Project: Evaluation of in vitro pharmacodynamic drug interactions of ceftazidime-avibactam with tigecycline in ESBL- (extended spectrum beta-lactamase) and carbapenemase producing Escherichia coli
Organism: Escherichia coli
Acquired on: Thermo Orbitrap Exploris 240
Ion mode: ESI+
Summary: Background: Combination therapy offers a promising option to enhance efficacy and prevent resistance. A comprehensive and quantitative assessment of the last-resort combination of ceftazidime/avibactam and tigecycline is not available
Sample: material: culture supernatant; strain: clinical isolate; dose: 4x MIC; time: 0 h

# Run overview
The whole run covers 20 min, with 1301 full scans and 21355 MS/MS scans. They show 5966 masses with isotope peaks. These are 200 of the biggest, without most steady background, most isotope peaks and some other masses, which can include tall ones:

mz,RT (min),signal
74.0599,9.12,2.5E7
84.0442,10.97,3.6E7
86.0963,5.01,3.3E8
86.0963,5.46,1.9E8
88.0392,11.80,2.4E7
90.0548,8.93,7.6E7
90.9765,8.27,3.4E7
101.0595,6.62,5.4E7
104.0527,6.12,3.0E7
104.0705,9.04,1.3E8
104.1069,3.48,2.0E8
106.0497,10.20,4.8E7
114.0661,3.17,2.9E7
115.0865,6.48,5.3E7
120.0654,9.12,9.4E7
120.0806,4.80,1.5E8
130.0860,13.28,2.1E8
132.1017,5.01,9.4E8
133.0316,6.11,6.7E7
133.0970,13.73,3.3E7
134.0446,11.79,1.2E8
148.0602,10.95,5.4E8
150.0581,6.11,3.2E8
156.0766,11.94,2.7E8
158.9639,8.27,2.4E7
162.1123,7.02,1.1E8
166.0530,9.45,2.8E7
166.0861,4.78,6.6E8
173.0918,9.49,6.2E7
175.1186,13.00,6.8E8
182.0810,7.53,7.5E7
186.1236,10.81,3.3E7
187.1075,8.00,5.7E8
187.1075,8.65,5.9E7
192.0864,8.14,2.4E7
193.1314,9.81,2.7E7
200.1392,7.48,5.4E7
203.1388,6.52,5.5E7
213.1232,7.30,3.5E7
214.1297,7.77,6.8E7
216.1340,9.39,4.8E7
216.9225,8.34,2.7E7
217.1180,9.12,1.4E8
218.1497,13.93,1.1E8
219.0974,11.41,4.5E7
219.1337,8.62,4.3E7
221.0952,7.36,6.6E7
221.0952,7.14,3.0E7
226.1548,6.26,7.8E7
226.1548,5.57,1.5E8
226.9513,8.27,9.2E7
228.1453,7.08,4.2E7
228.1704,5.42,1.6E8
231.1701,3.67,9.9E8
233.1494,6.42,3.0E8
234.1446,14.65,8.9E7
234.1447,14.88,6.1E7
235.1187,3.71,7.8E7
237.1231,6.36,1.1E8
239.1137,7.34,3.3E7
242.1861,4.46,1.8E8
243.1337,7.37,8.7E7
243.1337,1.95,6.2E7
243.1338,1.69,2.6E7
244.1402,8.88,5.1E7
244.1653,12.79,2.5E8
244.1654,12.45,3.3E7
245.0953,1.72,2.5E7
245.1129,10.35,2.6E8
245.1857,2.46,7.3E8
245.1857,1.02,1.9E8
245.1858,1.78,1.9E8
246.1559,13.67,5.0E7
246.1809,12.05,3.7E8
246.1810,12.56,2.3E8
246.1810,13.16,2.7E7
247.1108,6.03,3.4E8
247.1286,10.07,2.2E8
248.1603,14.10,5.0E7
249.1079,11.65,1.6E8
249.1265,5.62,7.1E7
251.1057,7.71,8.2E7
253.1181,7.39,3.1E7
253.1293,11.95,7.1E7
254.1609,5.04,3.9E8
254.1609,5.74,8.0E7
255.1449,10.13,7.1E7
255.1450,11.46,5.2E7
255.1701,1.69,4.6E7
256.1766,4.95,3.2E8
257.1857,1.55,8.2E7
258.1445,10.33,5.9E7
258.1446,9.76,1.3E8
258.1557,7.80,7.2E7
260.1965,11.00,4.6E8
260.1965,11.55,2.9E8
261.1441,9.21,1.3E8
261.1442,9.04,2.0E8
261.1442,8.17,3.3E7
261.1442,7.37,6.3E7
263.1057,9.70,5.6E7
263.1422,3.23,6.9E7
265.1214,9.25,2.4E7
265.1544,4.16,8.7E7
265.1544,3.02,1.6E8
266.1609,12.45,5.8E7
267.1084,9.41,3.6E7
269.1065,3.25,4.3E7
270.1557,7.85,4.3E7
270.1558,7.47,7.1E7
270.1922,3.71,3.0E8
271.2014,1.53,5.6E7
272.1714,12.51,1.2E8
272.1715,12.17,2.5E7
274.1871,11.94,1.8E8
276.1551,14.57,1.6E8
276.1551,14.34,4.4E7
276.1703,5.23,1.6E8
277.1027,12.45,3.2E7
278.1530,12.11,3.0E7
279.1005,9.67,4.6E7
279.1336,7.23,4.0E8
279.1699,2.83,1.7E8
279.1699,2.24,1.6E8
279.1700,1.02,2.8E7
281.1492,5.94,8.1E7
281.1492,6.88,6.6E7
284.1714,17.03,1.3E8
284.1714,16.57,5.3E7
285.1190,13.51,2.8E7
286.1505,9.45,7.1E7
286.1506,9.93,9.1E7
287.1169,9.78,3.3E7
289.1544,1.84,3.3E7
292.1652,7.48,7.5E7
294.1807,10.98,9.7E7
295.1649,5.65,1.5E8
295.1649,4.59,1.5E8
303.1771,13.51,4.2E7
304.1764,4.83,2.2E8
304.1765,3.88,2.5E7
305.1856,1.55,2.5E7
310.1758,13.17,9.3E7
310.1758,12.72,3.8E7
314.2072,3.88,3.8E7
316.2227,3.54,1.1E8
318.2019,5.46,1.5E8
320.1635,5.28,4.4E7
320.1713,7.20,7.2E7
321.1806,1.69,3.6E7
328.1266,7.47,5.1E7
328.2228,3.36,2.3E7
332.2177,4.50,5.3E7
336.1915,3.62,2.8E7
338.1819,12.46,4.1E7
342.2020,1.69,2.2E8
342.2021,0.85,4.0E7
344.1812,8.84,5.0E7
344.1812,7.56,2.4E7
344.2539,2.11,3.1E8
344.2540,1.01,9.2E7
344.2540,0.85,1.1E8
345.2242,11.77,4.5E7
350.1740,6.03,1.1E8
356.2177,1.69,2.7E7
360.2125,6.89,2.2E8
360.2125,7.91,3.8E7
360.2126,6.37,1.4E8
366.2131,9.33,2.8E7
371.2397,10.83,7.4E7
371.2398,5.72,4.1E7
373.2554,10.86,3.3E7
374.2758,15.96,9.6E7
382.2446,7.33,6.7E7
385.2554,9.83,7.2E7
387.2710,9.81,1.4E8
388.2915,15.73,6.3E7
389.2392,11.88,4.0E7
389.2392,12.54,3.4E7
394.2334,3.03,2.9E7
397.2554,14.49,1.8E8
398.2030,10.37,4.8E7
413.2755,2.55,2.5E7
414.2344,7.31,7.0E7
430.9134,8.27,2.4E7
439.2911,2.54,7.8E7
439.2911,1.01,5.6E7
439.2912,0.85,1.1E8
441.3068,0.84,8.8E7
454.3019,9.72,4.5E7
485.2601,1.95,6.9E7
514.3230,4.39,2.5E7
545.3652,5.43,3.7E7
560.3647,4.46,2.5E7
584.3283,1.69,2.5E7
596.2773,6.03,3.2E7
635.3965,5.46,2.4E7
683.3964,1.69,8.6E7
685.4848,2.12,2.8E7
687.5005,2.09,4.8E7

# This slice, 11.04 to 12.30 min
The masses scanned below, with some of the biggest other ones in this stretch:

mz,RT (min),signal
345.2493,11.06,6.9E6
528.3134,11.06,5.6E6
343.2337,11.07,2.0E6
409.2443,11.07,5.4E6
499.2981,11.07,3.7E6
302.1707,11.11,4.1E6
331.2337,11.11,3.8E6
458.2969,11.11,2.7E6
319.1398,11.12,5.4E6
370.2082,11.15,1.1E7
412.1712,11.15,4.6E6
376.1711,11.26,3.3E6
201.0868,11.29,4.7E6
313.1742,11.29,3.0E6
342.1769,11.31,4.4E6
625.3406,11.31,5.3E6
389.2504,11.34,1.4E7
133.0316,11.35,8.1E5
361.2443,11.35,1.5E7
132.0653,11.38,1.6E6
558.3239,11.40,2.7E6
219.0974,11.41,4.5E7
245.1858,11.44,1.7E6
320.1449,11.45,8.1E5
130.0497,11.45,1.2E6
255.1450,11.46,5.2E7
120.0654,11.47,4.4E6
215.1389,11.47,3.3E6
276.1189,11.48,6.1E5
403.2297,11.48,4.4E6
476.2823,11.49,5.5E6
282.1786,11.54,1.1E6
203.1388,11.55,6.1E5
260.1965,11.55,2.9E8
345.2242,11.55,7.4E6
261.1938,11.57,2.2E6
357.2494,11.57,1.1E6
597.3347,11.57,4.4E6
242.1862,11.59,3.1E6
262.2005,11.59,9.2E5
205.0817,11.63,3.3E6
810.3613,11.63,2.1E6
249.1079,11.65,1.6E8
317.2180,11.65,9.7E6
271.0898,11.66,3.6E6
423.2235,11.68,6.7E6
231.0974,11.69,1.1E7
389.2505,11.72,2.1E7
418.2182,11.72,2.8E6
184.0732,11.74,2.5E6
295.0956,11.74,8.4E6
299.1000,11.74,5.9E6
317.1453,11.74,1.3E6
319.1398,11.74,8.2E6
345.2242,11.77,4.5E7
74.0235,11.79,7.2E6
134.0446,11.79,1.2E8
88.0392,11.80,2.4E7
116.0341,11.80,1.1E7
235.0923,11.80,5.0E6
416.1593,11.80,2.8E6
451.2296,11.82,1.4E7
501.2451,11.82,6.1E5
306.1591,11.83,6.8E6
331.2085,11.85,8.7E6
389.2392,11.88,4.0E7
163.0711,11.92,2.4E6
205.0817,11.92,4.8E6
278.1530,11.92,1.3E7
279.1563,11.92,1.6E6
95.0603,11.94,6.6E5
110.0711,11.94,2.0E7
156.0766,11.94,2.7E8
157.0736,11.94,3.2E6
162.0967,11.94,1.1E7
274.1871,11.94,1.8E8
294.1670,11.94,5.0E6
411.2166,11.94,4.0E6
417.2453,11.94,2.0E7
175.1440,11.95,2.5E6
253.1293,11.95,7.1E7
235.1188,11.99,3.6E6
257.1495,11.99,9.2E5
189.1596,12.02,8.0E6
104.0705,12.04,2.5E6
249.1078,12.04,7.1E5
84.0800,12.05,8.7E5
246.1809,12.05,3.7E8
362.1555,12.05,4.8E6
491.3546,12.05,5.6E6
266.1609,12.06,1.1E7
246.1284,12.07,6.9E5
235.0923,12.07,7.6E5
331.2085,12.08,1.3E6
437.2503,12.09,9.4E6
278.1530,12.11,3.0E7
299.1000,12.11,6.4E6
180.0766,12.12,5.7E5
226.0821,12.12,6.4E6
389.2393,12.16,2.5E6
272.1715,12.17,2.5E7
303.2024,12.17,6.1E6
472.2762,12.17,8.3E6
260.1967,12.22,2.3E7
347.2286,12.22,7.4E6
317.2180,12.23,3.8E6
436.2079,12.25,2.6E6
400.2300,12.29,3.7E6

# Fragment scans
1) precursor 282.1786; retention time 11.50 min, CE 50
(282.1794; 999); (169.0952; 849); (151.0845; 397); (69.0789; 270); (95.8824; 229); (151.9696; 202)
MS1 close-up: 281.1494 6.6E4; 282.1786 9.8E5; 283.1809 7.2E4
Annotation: C12H25N3NaO3+; most likely C12H25N3O3 as [M+Na]+. No structure assigned. Likely class: Carboxylic acids and derivatives. This scan alone may not settle the call.
Peak formulas, by exact mass:
282.1794 C12H25N3NaO3+ (precursor)
169.0952 C6H14N2NaO2+
151.0845 C6H12N2NaO+

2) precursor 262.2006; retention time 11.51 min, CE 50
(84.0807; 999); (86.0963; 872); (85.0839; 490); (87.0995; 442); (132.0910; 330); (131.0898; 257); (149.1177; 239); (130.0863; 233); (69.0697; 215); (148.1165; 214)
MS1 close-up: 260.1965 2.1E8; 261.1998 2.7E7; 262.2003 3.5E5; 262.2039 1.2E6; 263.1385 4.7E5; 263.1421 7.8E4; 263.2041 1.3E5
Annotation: Low-mass fragments fit 130.0863 C6H12NO2+, 86.0963 C5H12N+, 84.0807 C5H10N+, 69.0697 C5H9+. Often a marker: 86.0963 (leucine or isoleucine immonium), 84.0807 (lysine or pipecolate immonium); isomers are possible. The spectrum may be mixed.

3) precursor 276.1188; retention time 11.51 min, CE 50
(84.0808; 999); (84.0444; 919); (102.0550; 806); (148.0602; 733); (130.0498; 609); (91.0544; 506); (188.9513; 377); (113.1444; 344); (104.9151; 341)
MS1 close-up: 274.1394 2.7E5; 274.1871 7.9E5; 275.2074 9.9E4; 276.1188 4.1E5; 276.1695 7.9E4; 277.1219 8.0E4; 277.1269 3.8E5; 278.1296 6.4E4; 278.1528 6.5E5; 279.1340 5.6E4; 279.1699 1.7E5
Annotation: The ion is C10H18N3O6+. Likely class: Carboxylic acids and derivatives.
Peak formulas, by exact mass:
148.0602 C5H10NO4+
130.0498 C5H8NO3+
102.0550 C4H8NO2+
91.0544 C7H7+
84.0808 C5H10N+
84.0444 C4H6NO+

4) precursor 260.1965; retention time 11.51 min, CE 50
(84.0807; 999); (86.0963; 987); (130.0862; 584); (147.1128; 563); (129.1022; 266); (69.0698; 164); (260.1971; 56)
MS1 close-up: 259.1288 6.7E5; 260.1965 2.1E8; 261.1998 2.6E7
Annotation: Appears at about the same time as scan 1, and together they fit one molecule, C12H25N3O3, as [M+Na]+ there and [M+H]+ here. The ion is then C12H26N3O3+.
Peak formulas, by exact mass:
260.1971 C12H26N3O3+ (precursor)
147.1128 C6H15N2O2+
130.0862 C6H12NO2+
129.1022 C6H13N2O+
86.0963 C5H12N+
84.0807 C5H10N+
69.0698 C5H9+
Candidates for C12H25N3O3 [M+H]+, with the chance of each:
isoleucyl-lysine, CCC(C)C(N)C(=O)NC(CCCCN)C(=O)O 20%
leucyllysine, CC(C)CC(N)C(=O)NC(CCCCN)C(=O)O 12%
other 68%

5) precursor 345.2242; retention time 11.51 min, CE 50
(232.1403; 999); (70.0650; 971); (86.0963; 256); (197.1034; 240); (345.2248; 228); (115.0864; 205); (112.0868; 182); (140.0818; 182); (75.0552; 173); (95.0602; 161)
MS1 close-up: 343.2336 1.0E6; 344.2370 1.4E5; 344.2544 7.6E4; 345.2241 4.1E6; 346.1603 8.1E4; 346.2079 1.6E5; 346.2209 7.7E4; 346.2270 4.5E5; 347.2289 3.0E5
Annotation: [M+H]+ of C14H28N6O4; a weak lead is Gly-Arg-Ile, CCC(C)C(NC(=O)C(CCCN=C(N)N)NC(=O)CN)C(=O)O or something close to it. Likely class: Polypeptides.
Peak formulas, by exact mass:
345.2248 C14H29N6O4+ (precursor)
232.1403 C8H18N5O3+
197.1034 C8H13N4O2+
140.0818 C6H10N3O+
115.0864 C5H11N2O+
112.0868 C5H10N3+
95.0602 C5H7N2+
86.0963 C5H12N+
75.0552 C2H7N2O+
70.0650 C4H8N+

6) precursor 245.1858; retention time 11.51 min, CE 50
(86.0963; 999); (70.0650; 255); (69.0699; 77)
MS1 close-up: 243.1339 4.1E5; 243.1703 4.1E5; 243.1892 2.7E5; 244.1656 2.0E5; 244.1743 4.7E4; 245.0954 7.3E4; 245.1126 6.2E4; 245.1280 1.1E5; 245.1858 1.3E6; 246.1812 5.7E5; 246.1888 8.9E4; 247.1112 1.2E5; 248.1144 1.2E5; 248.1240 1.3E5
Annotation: [M+H]+ of C12H24N2O3; a weak lead is H-Leu-Ile-OH, CCC(C)C(NC(=O)C(N)CC(C)C)C(=O)O or something close to it. Likely class: Carboxylic acids and derivatives.
Peak formulas, by exact mass:
86.0963 C5H12N+
70.0650 C4H8N+
69.0699 C5H9+

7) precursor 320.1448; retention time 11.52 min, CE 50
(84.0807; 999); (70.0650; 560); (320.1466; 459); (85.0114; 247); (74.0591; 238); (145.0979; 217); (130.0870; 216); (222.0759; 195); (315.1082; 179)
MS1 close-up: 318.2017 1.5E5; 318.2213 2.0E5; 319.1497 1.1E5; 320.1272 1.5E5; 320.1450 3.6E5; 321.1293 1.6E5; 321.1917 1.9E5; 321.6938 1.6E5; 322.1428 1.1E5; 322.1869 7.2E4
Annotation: C12H22N3O7+; most likely C12H21N3O7 as [M+H]+. No structure assigned. This scan alone may not settle the call.
Peak formulas, by exact mass:
320.1466 C12H22N3O7+ (precursor)
222.0759 C11H12NO4+
145.0979 C6H13N2O2+
130.0870 C6H12NO2+
84.0807 C5H10N+
74.0591 C3H8NO+
70.0650 C4H8N+
Candidates for C12H21N3O7 [M+H]+, with the chance of each:
Thr-Glu-Ala, CC(NC(=O)C(CCC(=O)O)NC(=O)C(N)C(C)O)C(=O)O 7%
Thr-Ala-Glu, CC(NC(=O)C(N)C(C)O)C(=O)NC(CCC(=O)O)C(=O)O 3%
other 90%

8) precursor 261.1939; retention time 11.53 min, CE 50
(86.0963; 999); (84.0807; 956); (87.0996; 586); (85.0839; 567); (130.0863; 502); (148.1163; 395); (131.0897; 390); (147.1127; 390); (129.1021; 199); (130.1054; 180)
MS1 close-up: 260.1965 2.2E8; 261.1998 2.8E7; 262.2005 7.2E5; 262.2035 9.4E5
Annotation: Low-mass fragments fit 147.1127 C6H15N2O2+, 130.0863 C6H12NO2+, 129.1021 C6H13N2O+, 86.0963 C5H12N+, 84.0807 C5H10N+. Often a marker: 86.0963 (leucine or isoleucine immonium), 84.0807 (lysine or pipecolate immonium); isomers are possible. The spectrum may be mixed.

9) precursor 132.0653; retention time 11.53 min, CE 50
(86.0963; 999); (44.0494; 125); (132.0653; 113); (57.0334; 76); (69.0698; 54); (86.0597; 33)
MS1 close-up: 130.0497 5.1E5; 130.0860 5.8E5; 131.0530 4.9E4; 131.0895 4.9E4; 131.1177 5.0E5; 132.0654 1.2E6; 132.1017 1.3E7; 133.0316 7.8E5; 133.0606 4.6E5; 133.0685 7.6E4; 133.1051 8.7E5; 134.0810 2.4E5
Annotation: The ion is C5H10NO3+. Some main peaks are unassigned, so the spectrum may be mixed. The spectrum may be mixed.

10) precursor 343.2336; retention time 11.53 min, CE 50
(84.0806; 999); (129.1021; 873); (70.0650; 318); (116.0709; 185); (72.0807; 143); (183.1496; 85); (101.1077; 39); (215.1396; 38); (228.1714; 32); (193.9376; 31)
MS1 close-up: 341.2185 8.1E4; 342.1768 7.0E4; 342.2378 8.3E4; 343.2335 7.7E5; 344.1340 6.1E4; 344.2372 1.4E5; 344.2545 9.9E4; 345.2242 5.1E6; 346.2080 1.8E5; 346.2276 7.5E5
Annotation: [M+H]+ of C16H30N4O4; a weak lead is Lys-Val-Pro, CC(C)C(NC(=O)C(N)CCCCN)C(=O)N1CCCC1C(=O)O or something close to it. Likely class: Carboxylic acids and derivatives.
Peak formulas, by exact mass:
183.1496 C10H19N2O+
129.1021 C6H13N2O+
116.0709 C5H10NO2+
84.0806 C5H10N+
72.0807 C4H10N+
70.0650 C4H8N+
Candidates for C16H30N4O4 [M+H]+, with the chance of each:
Lys-Val-Pro, CC(C)C(NC(=O)C(N)CCCCN)C(=O)N1CCCC1C(=O)O 38%
Val-Lys-Pro, CC(C)C(N)C(=O)NC(CCCCN)C(=O)N1CCCC1C(=O)O 3%
other 59%

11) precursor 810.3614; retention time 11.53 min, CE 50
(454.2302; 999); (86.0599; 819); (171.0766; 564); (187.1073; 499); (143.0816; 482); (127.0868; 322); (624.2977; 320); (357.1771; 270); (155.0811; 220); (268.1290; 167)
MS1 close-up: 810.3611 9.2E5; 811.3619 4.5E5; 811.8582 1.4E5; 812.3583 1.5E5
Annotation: C34H52N9O14+; most likely C34H51N9O14 as [M+H]+. No structure assigned.
Peak formulas, by exact mass:
268.1290 C12H18N3O4+
187.1073 C8H15N2O3+
171.0766 C7H11N2O3+
155.0811 C7H11N2O2+
143.0816 C6H11N2O2+
127.0868 C6H11N2O+
86.0599 C4H8NO+
Candidates for C34H51N9O14 [M+H]+, with the chance of each:
CC(NC(=O)C1CCCN1C(=O)CNC(=O)C1CC(O)CN1C(=O)C1CCCN1C(=O)CNC(=O)C1CC(O)CN1C(=O)C(CCC(=O)O)NC(=O)CN)C(=O)O (in silico) 14%
other 86%

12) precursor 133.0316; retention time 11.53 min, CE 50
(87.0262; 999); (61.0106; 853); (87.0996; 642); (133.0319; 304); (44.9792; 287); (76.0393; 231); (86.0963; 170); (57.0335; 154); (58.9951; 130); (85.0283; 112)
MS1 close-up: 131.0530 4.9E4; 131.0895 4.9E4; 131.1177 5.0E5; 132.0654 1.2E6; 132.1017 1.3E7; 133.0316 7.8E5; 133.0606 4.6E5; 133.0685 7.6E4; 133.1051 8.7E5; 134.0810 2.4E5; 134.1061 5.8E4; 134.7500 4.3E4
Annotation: Precursor loses CH2O2 to 87.0262. Low-mass fragments fit 85.0283 C4H5O2+, 57.0335 C3H5O+. The spectrum may be mixed.

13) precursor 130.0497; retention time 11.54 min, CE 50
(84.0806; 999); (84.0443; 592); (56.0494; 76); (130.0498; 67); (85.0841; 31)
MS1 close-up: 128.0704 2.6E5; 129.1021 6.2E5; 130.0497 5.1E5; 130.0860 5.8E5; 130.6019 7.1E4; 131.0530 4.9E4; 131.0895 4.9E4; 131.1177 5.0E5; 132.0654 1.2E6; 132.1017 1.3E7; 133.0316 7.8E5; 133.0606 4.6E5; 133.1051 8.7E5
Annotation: The ion is C5H8NO3+. Some main peaks are unassigned, so the spectrum may be mixed. The spectrum may be mixed.

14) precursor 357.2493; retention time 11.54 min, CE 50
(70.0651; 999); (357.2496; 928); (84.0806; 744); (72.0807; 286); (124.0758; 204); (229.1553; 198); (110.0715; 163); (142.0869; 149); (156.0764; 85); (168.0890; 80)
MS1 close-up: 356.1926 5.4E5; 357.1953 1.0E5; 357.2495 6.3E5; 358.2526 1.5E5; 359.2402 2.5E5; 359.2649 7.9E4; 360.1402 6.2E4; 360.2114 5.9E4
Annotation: C17H33N4O4+; most likely C17H32N4O4 as [M+H]+. No structure assigned.
Peak formulas, by exact mass:
357.2496 C17H33N4O4+ (precursor)
229.1553 C11H21N2O3+
156.0764 C6H10N3O2+
142.0869 C7H12NO2+
124.0758 C7H10NO+
110.0715 C5H8N3+
84.0806 C5H10N+
72.0807 C4H10N+
70.0651 C4H8N+

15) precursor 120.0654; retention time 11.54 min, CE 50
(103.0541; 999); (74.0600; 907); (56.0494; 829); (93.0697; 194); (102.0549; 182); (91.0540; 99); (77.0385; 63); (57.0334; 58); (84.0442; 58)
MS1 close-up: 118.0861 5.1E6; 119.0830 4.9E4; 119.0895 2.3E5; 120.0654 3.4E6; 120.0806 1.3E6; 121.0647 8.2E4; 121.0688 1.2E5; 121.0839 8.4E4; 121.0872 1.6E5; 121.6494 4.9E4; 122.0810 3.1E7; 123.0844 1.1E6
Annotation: The ion is C4H10NO3+. Likely class: Carboxylic acids and derivatives.
Peak formulas, by exact mass:
102.0549 C4H8NO2+ (loss of H2O)
84.0442 C4H6NO+ (loss of 2 H2O)
74.0600 C3H8NO+ (loss of CH2O2)
57.0334 C3H5O+ (loss of CH5NO2)
56.0494 C3H6N+ (loss of CH2O2 + H2O)

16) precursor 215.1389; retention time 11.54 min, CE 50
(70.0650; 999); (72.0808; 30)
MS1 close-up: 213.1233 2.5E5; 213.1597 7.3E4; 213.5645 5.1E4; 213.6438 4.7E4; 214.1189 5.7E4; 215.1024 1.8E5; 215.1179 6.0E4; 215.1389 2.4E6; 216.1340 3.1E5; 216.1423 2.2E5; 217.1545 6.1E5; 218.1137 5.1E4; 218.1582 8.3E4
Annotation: Likely H-Pro-Val-OH, CC(C)C(NC(=O)C1CCCN1)C(=O)O or a close isomer (C10H18N2O3, [M+H]+). Likely class: Carboxylic acids and derivatives.
Peak formulas, by exact mass:
70.0650 C4H8N+

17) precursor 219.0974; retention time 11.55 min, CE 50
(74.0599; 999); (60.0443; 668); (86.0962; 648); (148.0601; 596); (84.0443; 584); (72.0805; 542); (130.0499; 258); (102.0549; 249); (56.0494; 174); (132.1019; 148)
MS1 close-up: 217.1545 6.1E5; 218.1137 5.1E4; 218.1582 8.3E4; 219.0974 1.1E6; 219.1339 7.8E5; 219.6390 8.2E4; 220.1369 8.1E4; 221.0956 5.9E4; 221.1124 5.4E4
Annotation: [M+H]+ of C8H14N2O5; a weak lead is Alanine glutamate, CC(N)C(=O)NC(CCC(=O)O)C(=O)O or something close to it. Likely class: Carboxylic acids and derivatives.
Peak formulas, by exact mass:
148.0601 C5H10NO4+ (loss of C3H5NO)
132.1019 C6H14NO2+ (loss of C2HNO3)
130.0499 C5H8NO3+ (loss of C3H7NO2)
102.0549 C4H8NO2+
86.0962 C5H12N+
84.0443 C4H6NO+
74.0599 C3H8NO+
72.0805 C4H10N+
60.0443 C2H6NO+
56.0494 C3H6N+

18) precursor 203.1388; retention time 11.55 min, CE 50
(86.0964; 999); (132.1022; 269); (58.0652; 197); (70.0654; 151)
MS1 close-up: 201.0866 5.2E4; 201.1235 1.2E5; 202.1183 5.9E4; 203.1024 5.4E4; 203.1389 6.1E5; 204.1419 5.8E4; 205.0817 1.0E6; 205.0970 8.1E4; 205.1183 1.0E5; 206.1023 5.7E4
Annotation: C9H19N2O3+; most likely C9H18N2O3 as [M+H]+. No structure assigned. Likely class: Carboxylic acids and derivatives.
Peak formulas, by exact mass:
132.1022 C6H14NO2+ (loss of C3H5NO)
86.0964 C5H12N+
70.0654 C4H8N+
58.0652 C3H8N+
Candidates for C9H18N2O3 [M+H]+, with the chance of each:
Ala-Ile, CCC(C)C(NC(=O)C(C)N)C(=O)O 29%
other 71%

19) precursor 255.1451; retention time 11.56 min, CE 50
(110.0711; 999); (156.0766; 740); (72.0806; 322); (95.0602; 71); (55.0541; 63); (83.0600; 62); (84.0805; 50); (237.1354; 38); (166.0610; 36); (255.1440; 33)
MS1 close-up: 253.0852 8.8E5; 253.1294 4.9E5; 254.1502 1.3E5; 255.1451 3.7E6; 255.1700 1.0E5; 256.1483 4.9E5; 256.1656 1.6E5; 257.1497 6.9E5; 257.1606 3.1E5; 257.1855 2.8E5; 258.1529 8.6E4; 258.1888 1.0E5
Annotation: Likely valylhistidine, CC(C)C(N)C(=O)NC(Cc1cnc[nH]1)C(=O)O or a close isomer (C11H18N4O3, [M+H]+). Likely class: Carboxylic acids and derivatives.
Peak formulas, by exact mass:
255.1440 C11H19N4O3+ (precursor)
156.0766 C6H10N3O2+ (loss of C5H9NO)
110.0711 C5H8N3+
95.0602 C5H7N2+
84.0805 C5H10N+
83.0600 C4H7N2+
72.0806 C4H10N+
55.0541 C4H7+

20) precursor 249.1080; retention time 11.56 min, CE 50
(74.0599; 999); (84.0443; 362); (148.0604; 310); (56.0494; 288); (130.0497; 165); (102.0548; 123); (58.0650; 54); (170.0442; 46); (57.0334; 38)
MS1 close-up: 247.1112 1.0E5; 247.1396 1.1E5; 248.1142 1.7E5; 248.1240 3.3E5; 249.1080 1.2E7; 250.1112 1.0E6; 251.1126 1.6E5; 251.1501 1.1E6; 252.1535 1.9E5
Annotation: Likely Thr-Glu, CC(O)C(N)C(=O)NC(CCC(=O)O)C(=O)O or a close isomer (C9H16N2O6, [M+H]+). Likely class: Carboxylic acids and derivatives.
Peak formulas, by exact mass:
170.0442 C7H8NO4+
148.0604 C5H10NO4+
130.0497 C5H8NO3+
102.0548 C4H8NO2+
84.0443 C4H6NO+
74.0599 C3H8NO+
58.0650 C3H8N+
56.0494 C3H6N+

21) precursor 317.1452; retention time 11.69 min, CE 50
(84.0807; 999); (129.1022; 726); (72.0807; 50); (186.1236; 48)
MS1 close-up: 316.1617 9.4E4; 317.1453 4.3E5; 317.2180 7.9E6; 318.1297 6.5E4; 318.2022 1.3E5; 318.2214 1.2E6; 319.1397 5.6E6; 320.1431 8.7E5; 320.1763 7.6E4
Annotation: The ion is C12H21N4O6+. Another ion of the same compound would help confirm this.
Peak formulas, by exact mass:
186.1236 C8H16N3O2+
129.1022 C6H13N2O+
84.0807 C5H10N+
72.0807 C4H10N+

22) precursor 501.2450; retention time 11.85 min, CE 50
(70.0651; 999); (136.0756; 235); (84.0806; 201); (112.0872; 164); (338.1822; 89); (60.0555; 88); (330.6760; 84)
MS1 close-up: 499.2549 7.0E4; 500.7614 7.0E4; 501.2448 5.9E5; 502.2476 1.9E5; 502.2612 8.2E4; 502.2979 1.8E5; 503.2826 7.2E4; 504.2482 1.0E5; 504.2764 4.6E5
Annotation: C24H33N6O6+; most likely C24H32N6O6 as [M+H]+. No structure assigned. Likely class: Polypeptides.
Peak formulas, by exact mass:
338.1822 C15H24N5O4+
136.0756 C8H10NO+
112.0872 C5H10N3+
84.0806 C5H10N+
70.0651 C4H8N+
Candidates for C24H32N6O6 [M+H]+, with the chance of each:
Arg-Tyr-Tyr, NC(N)=NCCCC(N)C(=O)NC(Cc1ccc(O)cc1)C(=O)NC(Cc1ccc(O)cc1)C(=O)O 49%
other 51%

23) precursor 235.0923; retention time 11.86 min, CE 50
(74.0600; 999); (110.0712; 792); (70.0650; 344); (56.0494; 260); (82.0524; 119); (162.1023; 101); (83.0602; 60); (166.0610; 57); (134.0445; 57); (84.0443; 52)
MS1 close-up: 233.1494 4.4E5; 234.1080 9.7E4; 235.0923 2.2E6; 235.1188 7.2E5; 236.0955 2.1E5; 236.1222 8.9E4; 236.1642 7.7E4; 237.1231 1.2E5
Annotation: C8H15N2O6+; most likely C8H14N2O6 as [M+H]+. No structure assigned. Likely class: Carboxylic acids and derivatives.
Peak formulas, by exact mass:
134.0445 C4H8NO4+
84.0443 C4H6NO+
83.0602 C4H7N2+
74.0600 C3H8NO+
70.0650 C4H8N+
56.0494 C3H6N+
Candidates for C8H14N2O6 [M+H]+, with the chance of each:
Thr-Asp, CC(O)C(N)C(=O)NC(CC(=O)O)C(=O)O 43%
other 57%

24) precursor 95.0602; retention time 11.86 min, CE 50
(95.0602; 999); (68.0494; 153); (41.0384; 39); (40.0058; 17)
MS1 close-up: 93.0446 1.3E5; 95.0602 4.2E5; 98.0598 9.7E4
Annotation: C5H7N2+; most likely C5H6N2 as [M+H]+. No structure assigned.
Peak formulas, by exact mass:
95.0602 C5H7N2+ (precursor)
68.0494 C4H6N+ (loss of HCN)
41.0384 C3H5+ (loss of C2H2N2)
Candidates for C5H6N2 [M+H]+, with the chance of each:
1-Vinylimidazole, C=Cn1ccnc1 21%
3-Pyridinamine, Nc1cccnc1 4%
other 75%

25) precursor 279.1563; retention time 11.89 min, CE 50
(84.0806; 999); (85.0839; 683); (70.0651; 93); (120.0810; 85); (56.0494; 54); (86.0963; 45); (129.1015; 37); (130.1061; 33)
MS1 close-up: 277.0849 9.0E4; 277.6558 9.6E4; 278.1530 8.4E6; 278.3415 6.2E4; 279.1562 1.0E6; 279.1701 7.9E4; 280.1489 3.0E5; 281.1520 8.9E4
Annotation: C11H24N3O3S+; most likely C11H23N3O3S as [M+H]+. No structure assigned. Likely class: Carboxylic acids and derivatives. What was isolated is the M+1 isotope of that ion.

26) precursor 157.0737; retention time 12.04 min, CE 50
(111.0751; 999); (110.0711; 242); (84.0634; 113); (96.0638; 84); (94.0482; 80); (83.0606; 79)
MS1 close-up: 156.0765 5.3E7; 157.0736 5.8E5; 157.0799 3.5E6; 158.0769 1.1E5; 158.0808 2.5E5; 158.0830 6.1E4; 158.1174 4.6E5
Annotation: Low-mass fragments fit 110.0711 C5H8N3+, 83.0606 C4H7N2+. Often a marker: 110.0711 (histidine immonium); isomers are possible. The spectrum may be mixed.

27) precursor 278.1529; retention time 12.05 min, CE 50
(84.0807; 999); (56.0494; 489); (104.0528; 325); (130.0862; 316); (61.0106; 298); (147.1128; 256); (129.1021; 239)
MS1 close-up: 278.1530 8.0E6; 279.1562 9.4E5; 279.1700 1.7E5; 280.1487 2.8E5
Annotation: [M+H]+ of C11H23N3O3S; a weak lead is methionyllysine, CSCCC(N)C(=O)NC(CCCCN)C(=O)O or something close to it. Likely class: Carboxylic acids and derivatives.
Peak formulas, by exact mass:
147.1128 C6H15N2O2+
130.0862 C6H12NO2+
129.1021 C6H13N2O+
104.0528 C4H10NS+
84.0807 C5H10N+
61.0106 C2H5S+
56.0494 C3H6N+

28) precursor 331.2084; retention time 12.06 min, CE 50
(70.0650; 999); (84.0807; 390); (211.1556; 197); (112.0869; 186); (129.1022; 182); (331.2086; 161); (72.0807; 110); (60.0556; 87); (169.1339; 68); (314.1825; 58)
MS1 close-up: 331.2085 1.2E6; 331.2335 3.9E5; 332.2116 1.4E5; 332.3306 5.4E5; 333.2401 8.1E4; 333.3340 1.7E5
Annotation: [M+H]+ of C13H26N6O4; a weak lead is Arg-Val-Gly, CC(C)C(NC(=O)C(N)CCCN=C(N)N)C(=O)NCC(=O)O or something close to it. Likely class: Carboxylic acids and derivatives.
Peak formulas, by exact mass:
331.2086 C13H27N6O4+ (precursor)
314.1825 C13H24N5O4+ (loss of NH3)
211.1556 C10H19N4O+
169.1339 C9H17N2O+
129.1022 C6H13N2O+
112.0869 C5H10N3+
84.0807 C5H10N+
72.0807 C4H10N+
70.0650 C4H8N+
Candidates for C13H26N6O4 [M+H]+, with the chance of each:
Arg-Val-Gly, CC(C)C(NC(=O)C(N)CCCN=C(N)N)C(=O)NCC(=O)O 40%
other 60%

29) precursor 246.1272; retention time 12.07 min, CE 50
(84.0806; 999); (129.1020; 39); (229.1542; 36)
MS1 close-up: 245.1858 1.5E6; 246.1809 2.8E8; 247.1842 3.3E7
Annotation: Low-mass fragments fit 84.0806 C5H10N+. Often a marker: 84.0806 (lysine or pipecolate immonium); isomers are possible. Candidate ion formulas, none certain: C18H16N+, score 0.73. The spectrum may be mixed.

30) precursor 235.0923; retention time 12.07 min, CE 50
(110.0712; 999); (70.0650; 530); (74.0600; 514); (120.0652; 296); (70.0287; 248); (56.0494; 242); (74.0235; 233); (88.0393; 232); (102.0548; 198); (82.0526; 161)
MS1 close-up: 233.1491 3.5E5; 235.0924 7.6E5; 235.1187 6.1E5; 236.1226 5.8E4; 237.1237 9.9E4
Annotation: C8H15N2O6+; most likely C8H14N2O6 as [M+H]+. No structure assigned.
Peak formulas, by exact mass:
120.0652 C4H10NO3+
102.0548 C4H8NO2+
88.0393 C3H6NO2+
74.0600 C3H8NO+
74.0235 C2H4NO2+
70.0650 C4H8N+
70.0287 C3H4NO+
56.0494 C3H6N+
Candidates for C8H14N2O6 [M+H]+, with the chance of each:
beta-aspartyl-threonine, CC(O)C(NC(=O)CC(N)C(=O)O)C(=O)O 35%
aspartylthreonine, CC(O)C(NC(=O)C(N)CC(=O)O)C(=O)O 6%
other 59%

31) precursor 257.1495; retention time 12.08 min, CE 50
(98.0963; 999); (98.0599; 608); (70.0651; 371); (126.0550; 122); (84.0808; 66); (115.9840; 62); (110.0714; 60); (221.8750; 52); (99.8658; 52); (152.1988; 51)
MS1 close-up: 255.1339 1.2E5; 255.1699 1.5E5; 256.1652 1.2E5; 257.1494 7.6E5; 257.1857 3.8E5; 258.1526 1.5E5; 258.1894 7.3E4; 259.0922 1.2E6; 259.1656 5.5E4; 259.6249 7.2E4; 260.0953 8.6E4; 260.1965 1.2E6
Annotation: C12H21N2O4+; most likely C12H20N2O4 as [M+H]+. No structure assigned. Likely class: Carboxylic acids and derivatives.
Peak formulas, by exact mass:
126.0550 C6H8NO2+
98.0963 C6H12N+
98.0599 C5H8NO+
84.0808 C5H10N+
70.0651 C4H8N+
Candidates for C12H20N2O4 [M+H]+, with the chance of each:
CCC(C)C(NC(=O)CN1CCCC1=O)C(=O)O 10%
CC(C)CC(NC(=O)C1CCCN1C=O)C(=O)O (in silico) 6%
CCC(C)C(NC(=O)C1CCCN1C=O)C(=O)O (in silico) 5%
CC(C)CC(NC(=O)CN1CCCC1=O)C(=O)O 3%
other 76%

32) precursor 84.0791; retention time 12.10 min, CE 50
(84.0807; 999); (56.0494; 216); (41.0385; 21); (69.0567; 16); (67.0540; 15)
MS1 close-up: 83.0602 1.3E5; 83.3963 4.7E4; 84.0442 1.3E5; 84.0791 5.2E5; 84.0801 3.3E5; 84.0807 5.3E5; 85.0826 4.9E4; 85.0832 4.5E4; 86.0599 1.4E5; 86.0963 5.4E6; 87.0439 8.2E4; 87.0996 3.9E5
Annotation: C5H10N+; most likely C5H9N as [M+H]+. No structure assigned. The spectrum may be mixed.
Peak formulas, by exact mass:
84.0807 C5H10N+ (precursor)
67.0540 C5H7+ (loss of NH3)
56.0494 C3H6N+ (loss of C2H4)
41.0385 C3H5+ (loss of C2H5N)
Candidates for C5H9N [M+H]+, with the chance of each:
Pentanenitrile, CCCCC#N 11%
2-ethyl-3-methyl-2H-azirine, CCC1N=C1C 5%
2-Methylbutyronitrile, CCC(C)C#N 5%
other 79%

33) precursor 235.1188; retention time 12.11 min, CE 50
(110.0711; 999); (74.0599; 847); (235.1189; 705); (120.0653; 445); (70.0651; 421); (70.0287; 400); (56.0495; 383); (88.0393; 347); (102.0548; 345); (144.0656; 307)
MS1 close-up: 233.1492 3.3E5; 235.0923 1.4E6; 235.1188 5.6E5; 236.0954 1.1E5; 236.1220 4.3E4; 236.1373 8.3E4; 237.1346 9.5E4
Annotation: [M+H]+ of C11H14N4O2; best candidate, uncertain: Cyclo(his-pro), O=C1C(Cc2cnc[nH]2)N=C(O)C2CCCN12. Likely class: Carboxylic acids and derivatives. The spectrum may be mixed.
Peak formulas, by exact mass:
235.1189 C11H15N4O2+ (precursor)
110.0711 C5H8N3+
102.0548 C4H8NO2+
88.0393 C3H6NO2+
74.0599 C3H8NO+
70.0651 C4H8N+
70.0287 C3H4NO+
56.0495 C3H6N+
Candidates for C11H14N4O2 [M+H]+, with the chance of each:
Cyclo(his-pro), O=C1C(Cc2cnc[nH]2)N=C(O)C2CCCN12 70%
CC1CC2NC(=O)C(Cc3cnc[nH]3)N2C1=O (in silico) 4%
other 26%

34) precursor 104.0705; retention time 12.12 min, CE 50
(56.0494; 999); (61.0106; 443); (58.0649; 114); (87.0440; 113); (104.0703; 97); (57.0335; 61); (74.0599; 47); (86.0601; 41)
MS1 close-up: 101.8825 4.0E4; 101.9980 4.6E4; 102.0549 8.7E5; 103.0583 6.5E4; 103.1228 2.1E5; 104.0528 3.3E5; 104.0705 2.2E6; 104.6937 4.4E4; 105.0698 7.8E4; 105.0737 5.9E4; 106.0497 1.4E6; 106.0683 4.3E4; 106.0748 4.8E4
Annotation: C4H10NO2+; most likely C4H9NO2 as [M+H]+. No structure assigned.
Peak formulas, by exact mass:
104.0703 C4H10NO2+ (precursor)
87.0440 C4H7O2+ (loss of NH3)
86.0601 C4H8NO+ (loss of H2O)
74.0599 C3H8NO+ (loss of CH2O)
58.0649 C3H8N+ (loss of CH2O2)
57.0335 C3H5O+ (loss of CH5NO)
56.0494 C3H6N+ (loss of CH4O2)
Candidates for C4H9NO2 [M+H]+, with the chance of each:
(3-aminooxetan-3-yl)methanol, NC1(CO)COC1 11%
other 89%

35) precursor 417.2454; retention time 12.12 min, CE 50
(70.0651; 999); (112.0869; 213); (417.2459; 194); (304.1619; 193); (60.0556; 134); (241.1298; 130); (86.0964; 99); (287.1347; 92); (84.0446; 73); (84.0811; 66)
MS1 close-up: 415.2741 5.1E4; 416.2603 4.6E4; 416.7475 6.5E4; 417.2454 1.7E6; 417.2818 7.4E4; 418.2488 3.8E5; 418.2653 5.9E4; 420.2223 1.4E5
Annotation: [M+H]+ of C17H32N6O6; a weak lead is Arg-Glu-Ile, CCC(C)C(NC(=O)C(CCC(=O)O)NC(=O)C(N)CCCN=C(N)N)C(=O)O or something close to it. Likely class: Polypeptides.
Peak formulas, by exact mass:
417.2459 C17H33N6O6+ (precursor)
304.1619 C11H22N5O5+
287.1347 C11H19N4O5+
241.1298 C10H17N4O3+
112.0869 C5H10N3+
86.0964 C5H12N+
84.0811 C5H10N+
84.0446 C4H6NO+
70.0651 C4H8N+
Candidates for C17H32N6O6 [M+H]+, with the chance of each:
Arg-Glu-Ile, CCC(C)C(NC(=O)C(CCC(=O)O)NC(=O)C(N)CCCN=C(N)N)C(=O)O 18%
Arg-Glu-Leu, CC(C)CC(NC(=O)C(CCC(=O)O)NC(=O)C(N)CCCN=C(N)N)C(=O)O 11%
other 71%

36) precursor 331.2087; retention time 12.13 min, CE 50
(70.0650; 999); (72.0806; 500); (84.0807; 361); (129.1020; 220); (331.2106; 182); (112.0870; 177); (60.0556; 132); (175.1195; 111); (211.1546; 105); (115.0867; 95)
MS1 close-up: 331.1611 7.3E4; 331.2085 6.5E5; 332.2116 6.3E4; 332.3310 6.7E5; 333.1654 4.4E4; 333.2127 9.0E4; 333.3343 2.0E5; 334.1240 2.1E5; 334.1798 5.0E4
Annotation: [M+H]+ of C13H26N6O4; a weak lead is Arg-Val-Gly, CC(C)C(NC(=O)C(N)CCCN=C(N)N)C(=O)NCC(=O)O or something close to it. Likely class: Carboxylic acids and derivatives.
Peak formulas, by exact mass:
331.2106 C13H27N6O4+ (precursor)
211.1546 C10H19N4O+
175.1195 C6H15N4O2+
129.1020 C6H13N2O+
115.0867 C5H11N2O+
112.0870 C5H10N3+
84.0807 C5H10N+
72.0806 C4H10N+
70.0650 C4H8N+
Candidates for C13H26N6O4 [M+H]+, with the chance of each:
Arg-Val-Gly, CC(C)C(NC(=O)C(N)CCCN=C(N)N)C(=O)NCC(=O)O 40%
other 60%

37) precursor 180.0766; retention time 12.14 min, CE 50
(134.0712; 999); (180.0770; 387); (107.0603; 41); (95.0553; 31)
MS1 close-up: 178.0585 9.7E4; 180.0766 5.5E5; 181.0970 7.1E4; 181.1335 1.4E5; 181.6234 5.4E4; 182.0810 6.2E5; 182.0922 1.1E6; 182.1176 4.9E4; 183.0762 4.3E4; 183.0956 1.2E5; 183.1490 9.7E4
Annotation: C8H10N3O2+; most likely C8H9N3O2 as [M+H]+. No structure assigned.
Peak formulas, by exact mass:
180.0770 C8H10N3O2+ (precursor)
134.0712 C7H8N3+ (loss of CH2O2)
107.0603 C6H7N2+ (loss of C2H3NO2)
Candidates for C8H9N3O2 [M+H]+, with the chance of each:
5,6,7,8-tetrahydropyrido[3,4-b]pyrazine-7-carboxylic acid, O=C(O)C1Cc2nccnc2CN1 40%
4,5,6-triaminobenzene-1,3-dicarbaldehyde, Nc1c(C=O)cc(C=O)c(N)c1N 4%
other 56%

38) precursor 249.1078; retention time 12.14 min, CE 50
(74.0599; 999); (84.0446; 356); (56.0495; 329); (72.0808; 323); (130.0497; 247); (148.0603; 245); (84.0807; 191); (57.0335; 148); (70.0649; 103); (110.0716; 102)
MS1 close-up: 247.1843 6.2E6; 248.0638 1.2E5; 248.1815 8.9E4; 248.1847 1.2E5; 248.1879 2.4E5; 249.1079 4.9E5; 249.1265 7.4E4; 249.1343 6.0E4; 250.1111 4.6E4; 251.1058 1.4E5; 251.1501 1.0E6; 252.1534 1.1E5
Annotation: Likely Thr-Glu, CC(O)C(N)C(=O)NC(CCC(=O)O)C(=O)O or a close isomer (C9H16N2O6, [M+H]+). Likely class: Carboxylic acids and derivatives.
Peak formulas, by exact mass:
148.0603 C5H10NO4+
130.0497 C5H8NO3+
84.0807 C5H10N+
84.0446 C4H6NO+
74.0599 C3H8NO+
72.0808 C4H10N+
70.0649 C4H8N+
57.0335 C3H5O+
56.0495 C3H6N+

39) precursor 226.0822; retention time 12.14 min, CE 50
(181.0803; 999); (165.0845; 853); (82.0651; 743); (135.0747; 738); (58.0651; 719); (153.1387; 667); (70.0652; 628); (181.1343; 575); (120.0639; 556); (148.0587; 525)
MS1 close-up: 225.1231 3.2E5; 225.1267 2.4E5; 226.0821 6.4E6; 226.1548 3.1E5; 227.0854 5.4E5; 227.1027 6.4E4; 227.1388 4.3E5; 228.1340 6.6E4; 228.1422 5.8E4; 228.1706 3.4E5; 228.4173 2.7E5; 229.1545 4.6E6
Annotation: The ion is C9H12N3O4+. This scan alone may not settle the call. Some main peaks are unassigned, so the spectrum may be mixed.

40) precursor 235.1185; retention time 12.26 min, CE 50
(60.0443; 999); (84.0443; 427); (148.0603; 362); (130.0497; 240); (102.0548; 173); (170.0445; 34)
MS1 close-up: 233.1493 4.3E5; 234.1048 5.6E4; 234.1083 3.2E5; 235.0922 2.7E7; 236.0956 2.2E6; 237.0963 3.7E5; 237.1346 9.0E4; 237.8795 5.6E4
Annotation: [M+H]+ of C11H14N4O2, probably Cyclo(his-pro), O=C1C(Cc2cnc[nH]2)N=C(O)C2CCCN12. Likely class: Carboxylic acids and derivatives. This scan alone may not settle the call. The spectrum may be mixed.
Peak formulas, by exact mass:
102.0548 C4H8NO2+
84.0443 C4H6NO+
60.0443 C2H6NO+
Candidates for C11H14N4O2 [M+H]+, with the chance of each:
Cyclo(his-pro), O=C1C(Cc2cnc[nH]2)N=C(O)C2CCCN12 86%
other 14%

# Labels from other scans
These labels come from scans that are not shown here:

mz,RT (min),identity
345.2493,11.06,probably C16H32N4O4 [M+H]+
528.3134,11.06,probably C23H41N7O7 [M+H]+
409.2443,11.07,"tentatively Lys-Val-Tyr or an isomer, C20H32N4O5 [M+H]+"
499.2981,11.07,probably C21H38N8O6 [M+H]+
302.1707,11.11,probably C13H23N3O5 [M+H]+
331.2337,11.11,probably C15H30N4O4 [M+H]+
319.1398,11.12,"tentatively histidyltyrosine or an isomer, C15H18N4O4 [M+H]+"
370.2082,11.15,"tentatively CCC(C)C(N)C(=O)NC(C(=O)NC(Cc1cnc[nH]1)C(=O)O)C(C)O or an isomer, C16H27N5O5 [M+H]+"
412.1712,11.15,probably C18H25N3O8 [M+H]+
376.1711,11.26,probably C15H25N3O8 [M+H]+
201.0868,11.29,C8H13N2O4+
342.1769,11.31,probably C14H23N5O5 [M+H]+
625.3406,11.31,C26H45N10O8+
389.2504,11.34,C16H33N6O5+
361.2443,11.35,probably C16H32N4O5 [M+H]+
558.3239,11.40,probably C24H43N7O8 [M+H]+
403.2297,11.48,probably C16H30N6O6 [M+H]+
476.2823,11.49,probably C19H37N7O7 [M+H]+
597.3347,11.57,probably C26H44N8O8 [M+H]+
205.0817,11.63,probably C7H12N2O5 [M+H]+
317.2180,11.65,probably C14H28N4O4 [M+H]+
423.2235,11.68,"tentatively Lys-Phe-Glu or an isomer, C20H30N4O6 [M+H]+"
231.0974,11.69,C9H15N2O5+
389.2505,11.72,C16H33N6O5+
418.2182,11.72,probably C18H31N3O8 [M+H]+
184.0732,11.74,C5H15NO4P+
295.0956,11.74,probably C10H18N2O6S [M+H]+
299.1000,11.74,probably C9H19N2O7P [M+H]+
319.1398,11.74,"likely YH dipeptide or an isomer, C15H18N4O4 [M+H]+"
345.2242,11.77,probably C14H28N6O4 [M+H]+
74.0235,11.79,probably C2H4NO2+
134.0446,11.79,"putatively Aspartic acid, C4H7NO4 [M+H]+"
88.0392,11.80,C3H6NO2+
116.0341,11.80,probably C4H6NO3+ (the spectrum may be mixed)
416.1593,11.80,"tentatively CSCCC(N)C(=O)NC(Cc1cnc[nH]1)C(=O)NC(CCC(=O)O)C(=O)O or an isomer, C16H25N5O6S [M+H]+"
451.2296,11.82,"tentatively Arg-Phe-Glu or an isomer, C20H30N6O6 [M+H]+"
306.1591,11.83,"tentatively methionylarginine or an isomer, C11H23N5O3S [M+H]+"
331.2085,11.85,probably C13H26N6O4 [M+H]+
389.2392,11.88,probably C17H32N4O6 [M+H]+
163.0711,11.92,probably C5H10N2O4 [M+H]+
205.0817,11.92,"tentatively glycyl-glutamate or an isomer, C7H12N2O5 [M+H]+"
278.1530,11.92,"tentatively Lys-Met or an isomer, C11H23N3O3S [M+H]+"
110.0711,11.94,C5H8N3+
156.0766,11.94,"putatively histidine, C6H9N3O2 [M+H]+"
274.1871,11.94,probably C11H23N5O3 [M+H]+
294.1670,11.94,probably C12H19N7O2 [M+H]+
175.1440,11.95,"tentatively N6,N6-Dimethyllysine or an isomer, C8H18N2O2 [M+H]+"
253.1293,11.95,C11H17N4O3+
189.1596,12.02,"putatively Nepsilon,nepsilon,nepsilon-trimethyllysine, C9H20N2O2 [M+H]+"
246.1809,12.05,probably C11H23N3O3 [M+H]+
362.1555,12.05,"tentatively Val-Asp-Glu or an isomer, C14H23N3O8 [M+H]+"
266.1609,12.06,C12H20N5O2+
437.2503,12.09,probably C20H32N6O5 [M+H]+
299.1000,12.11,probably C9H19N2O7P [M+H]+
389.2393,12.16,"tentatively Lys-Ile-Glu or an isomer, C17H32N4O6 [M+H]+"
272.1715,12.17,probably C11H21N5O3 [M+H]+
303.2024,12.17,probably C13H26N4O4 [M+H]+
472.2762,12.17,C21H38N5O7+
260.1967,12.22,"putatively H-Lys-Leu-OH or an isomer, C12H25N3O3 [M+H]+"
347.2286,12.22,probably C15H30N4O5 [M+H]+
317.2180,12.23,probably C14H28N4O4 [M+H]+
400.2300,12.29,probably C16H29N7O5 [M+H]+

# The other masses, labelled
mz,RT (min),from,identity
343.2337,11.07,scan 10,"tentatively Lys-Val-Pro or an isomer, C16H30N4O4 [M+H]+"
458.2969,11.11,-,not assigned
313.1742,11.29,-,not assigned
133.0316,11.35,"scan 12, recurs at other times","not assigned (perhaps background, or a peak's tail)"
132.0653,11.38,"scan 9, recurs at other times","probably C5H10NO3+ (the spectrum may be mixed) (perhaps background, or a peak's tail)"
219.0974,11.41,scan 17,"tentatively Alanine glutamate or an isomer, C8H14N2O5 [M+H]+"
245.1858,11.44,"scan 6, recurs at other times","tentatively H-Leu-Ile-OH or an isomer, C12H24N2O3 [M+H]+ (perhaps background, or a peak's tail)"
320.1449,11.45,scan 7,probably C12H21N3O7 [M+H]+
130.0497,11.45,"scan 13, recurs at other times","probably C5H8NO3+ (the spectrum may be mixed) (perhaps background, or a peak's tail)"
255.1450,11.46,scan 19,"likely valylhistidine or an isomer, C11H18N4O3 [M+H]+"
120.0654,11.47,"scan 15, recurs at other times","C4H10NO3+ (perhaps background, or a peak's tail)"
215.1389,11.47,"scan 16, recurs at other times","likely H-Pro-Val-OH or an isomer, C10H18N2O3 [M+H]+ (perhaps background, or a peak's tail)"
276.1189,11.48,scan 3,C10H18N3O6+
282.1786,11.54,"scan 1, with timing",probably [M+Na]+ of the molecule that gives 260.1965 (C12H25N3O3)
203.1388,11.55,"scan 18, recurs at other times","probably C9H18N2O3 [M+H]+ (perhaps background, or a peak's tail)"
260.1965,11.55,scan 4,probably C12H25N3O3 [M+H]+
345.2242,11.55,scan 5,"tentatively Gly-Arg-Ile or an isomer, C14H28N6O4 [M+H]+"
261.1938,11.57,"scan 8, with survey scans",probably an isotope peak of 260.1965
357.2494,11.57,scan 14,probably C17H32N4O4 [M+H]+
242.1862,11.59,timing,probably [M+H-H2O]+ of the molecule that gives 260.1965 (C12H25N3O3)
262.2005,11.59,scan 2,not assigned
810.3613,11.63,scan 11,probably C34H51N9O14 [M+H]+
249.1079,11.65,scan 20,"likely Thr-Glu or an isomer, C9H16N2O6 [M+H]+"
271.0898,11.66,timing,probably [M+Na]+ of the molecule that gives 249.1079 (likely Thr-Glu or an isomer)
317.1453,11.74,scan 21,probably C12H21N4O6+
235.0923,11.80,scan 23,probably C8H14N2O6 [M+H]+
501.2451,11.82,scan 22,probably C24H32N6O6 [M+H]+
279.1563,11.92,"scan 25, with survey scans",probably an isotope peak of 278.1530
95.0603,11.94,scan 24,probably C5H6N2 [M+H]+
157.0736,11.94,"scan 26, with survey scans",probably an isotope peak of 156.0766
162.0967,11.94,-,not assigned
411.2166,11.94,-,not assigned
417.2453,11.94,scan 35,"tentatively Arg-Glu-Ile or an isomer, C17H32N6O6 [M+H]+"
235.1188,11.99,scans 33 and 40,"likely Cyclo(his-pro), C11H14N4O2 [M+H]+ (the spectrum may be mixed)"
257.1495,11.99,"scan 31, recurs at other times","probably C12H20N2O4 [M+H]+ (perhaps background, or a peak's tail)"
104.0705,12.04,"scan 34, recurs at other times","probably C4H9NO2 [M+H]+ (perhaps background, or a peak's tail)"
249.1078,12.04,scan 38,"likely Thr-Glu or an isomer, C9H16N2O6 [M+H]+"
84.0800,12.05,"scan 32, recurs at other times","probably C5H9N [M+H]+ (the spectrum may be mixed) (perhaps background, or a peak's tail)"
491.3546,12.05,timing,probably [2M+H]+ of the molecule that gives 246.1809 (C11H23N3O3)
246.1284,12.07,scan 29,not assigned
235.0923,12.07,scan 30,probably C8H14N2O6 [M+H]+
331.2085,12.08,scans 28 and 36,"tentatively Arg-Val-Gly or an isomer, C13H26N6O4 [M+H]+"
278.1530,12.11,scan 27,"tentatively methionyllysine or an isomer, C11H23N3O3S [M+H]+"
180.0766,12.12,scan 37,probably C8H9N3O2 [M+H]+
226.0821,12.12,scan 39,probably C9H12N3O4+ (the spectrum may be mixed)
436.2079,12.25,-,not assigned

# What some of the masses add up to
- At 11.55 min, 3 masses probably come from one molecule, C12H25N3O3: 260.1965 [M+H]+, 282.1786 [M+Na]+ and 242.1862 [M+H-H2O]+.
- At 11.65 min, 2 masses probably come from one molecule, likely Thr-Glu or an isomer (C9H16N2O6): 249.1079 [M+H]+ and 271.0898 [M+Na]+.
- At 12.05 min, 2 masses probably come from one molecule, C11H23N3O3: 246.1809 [M+H]+ and 491.3546 [2M+H]+.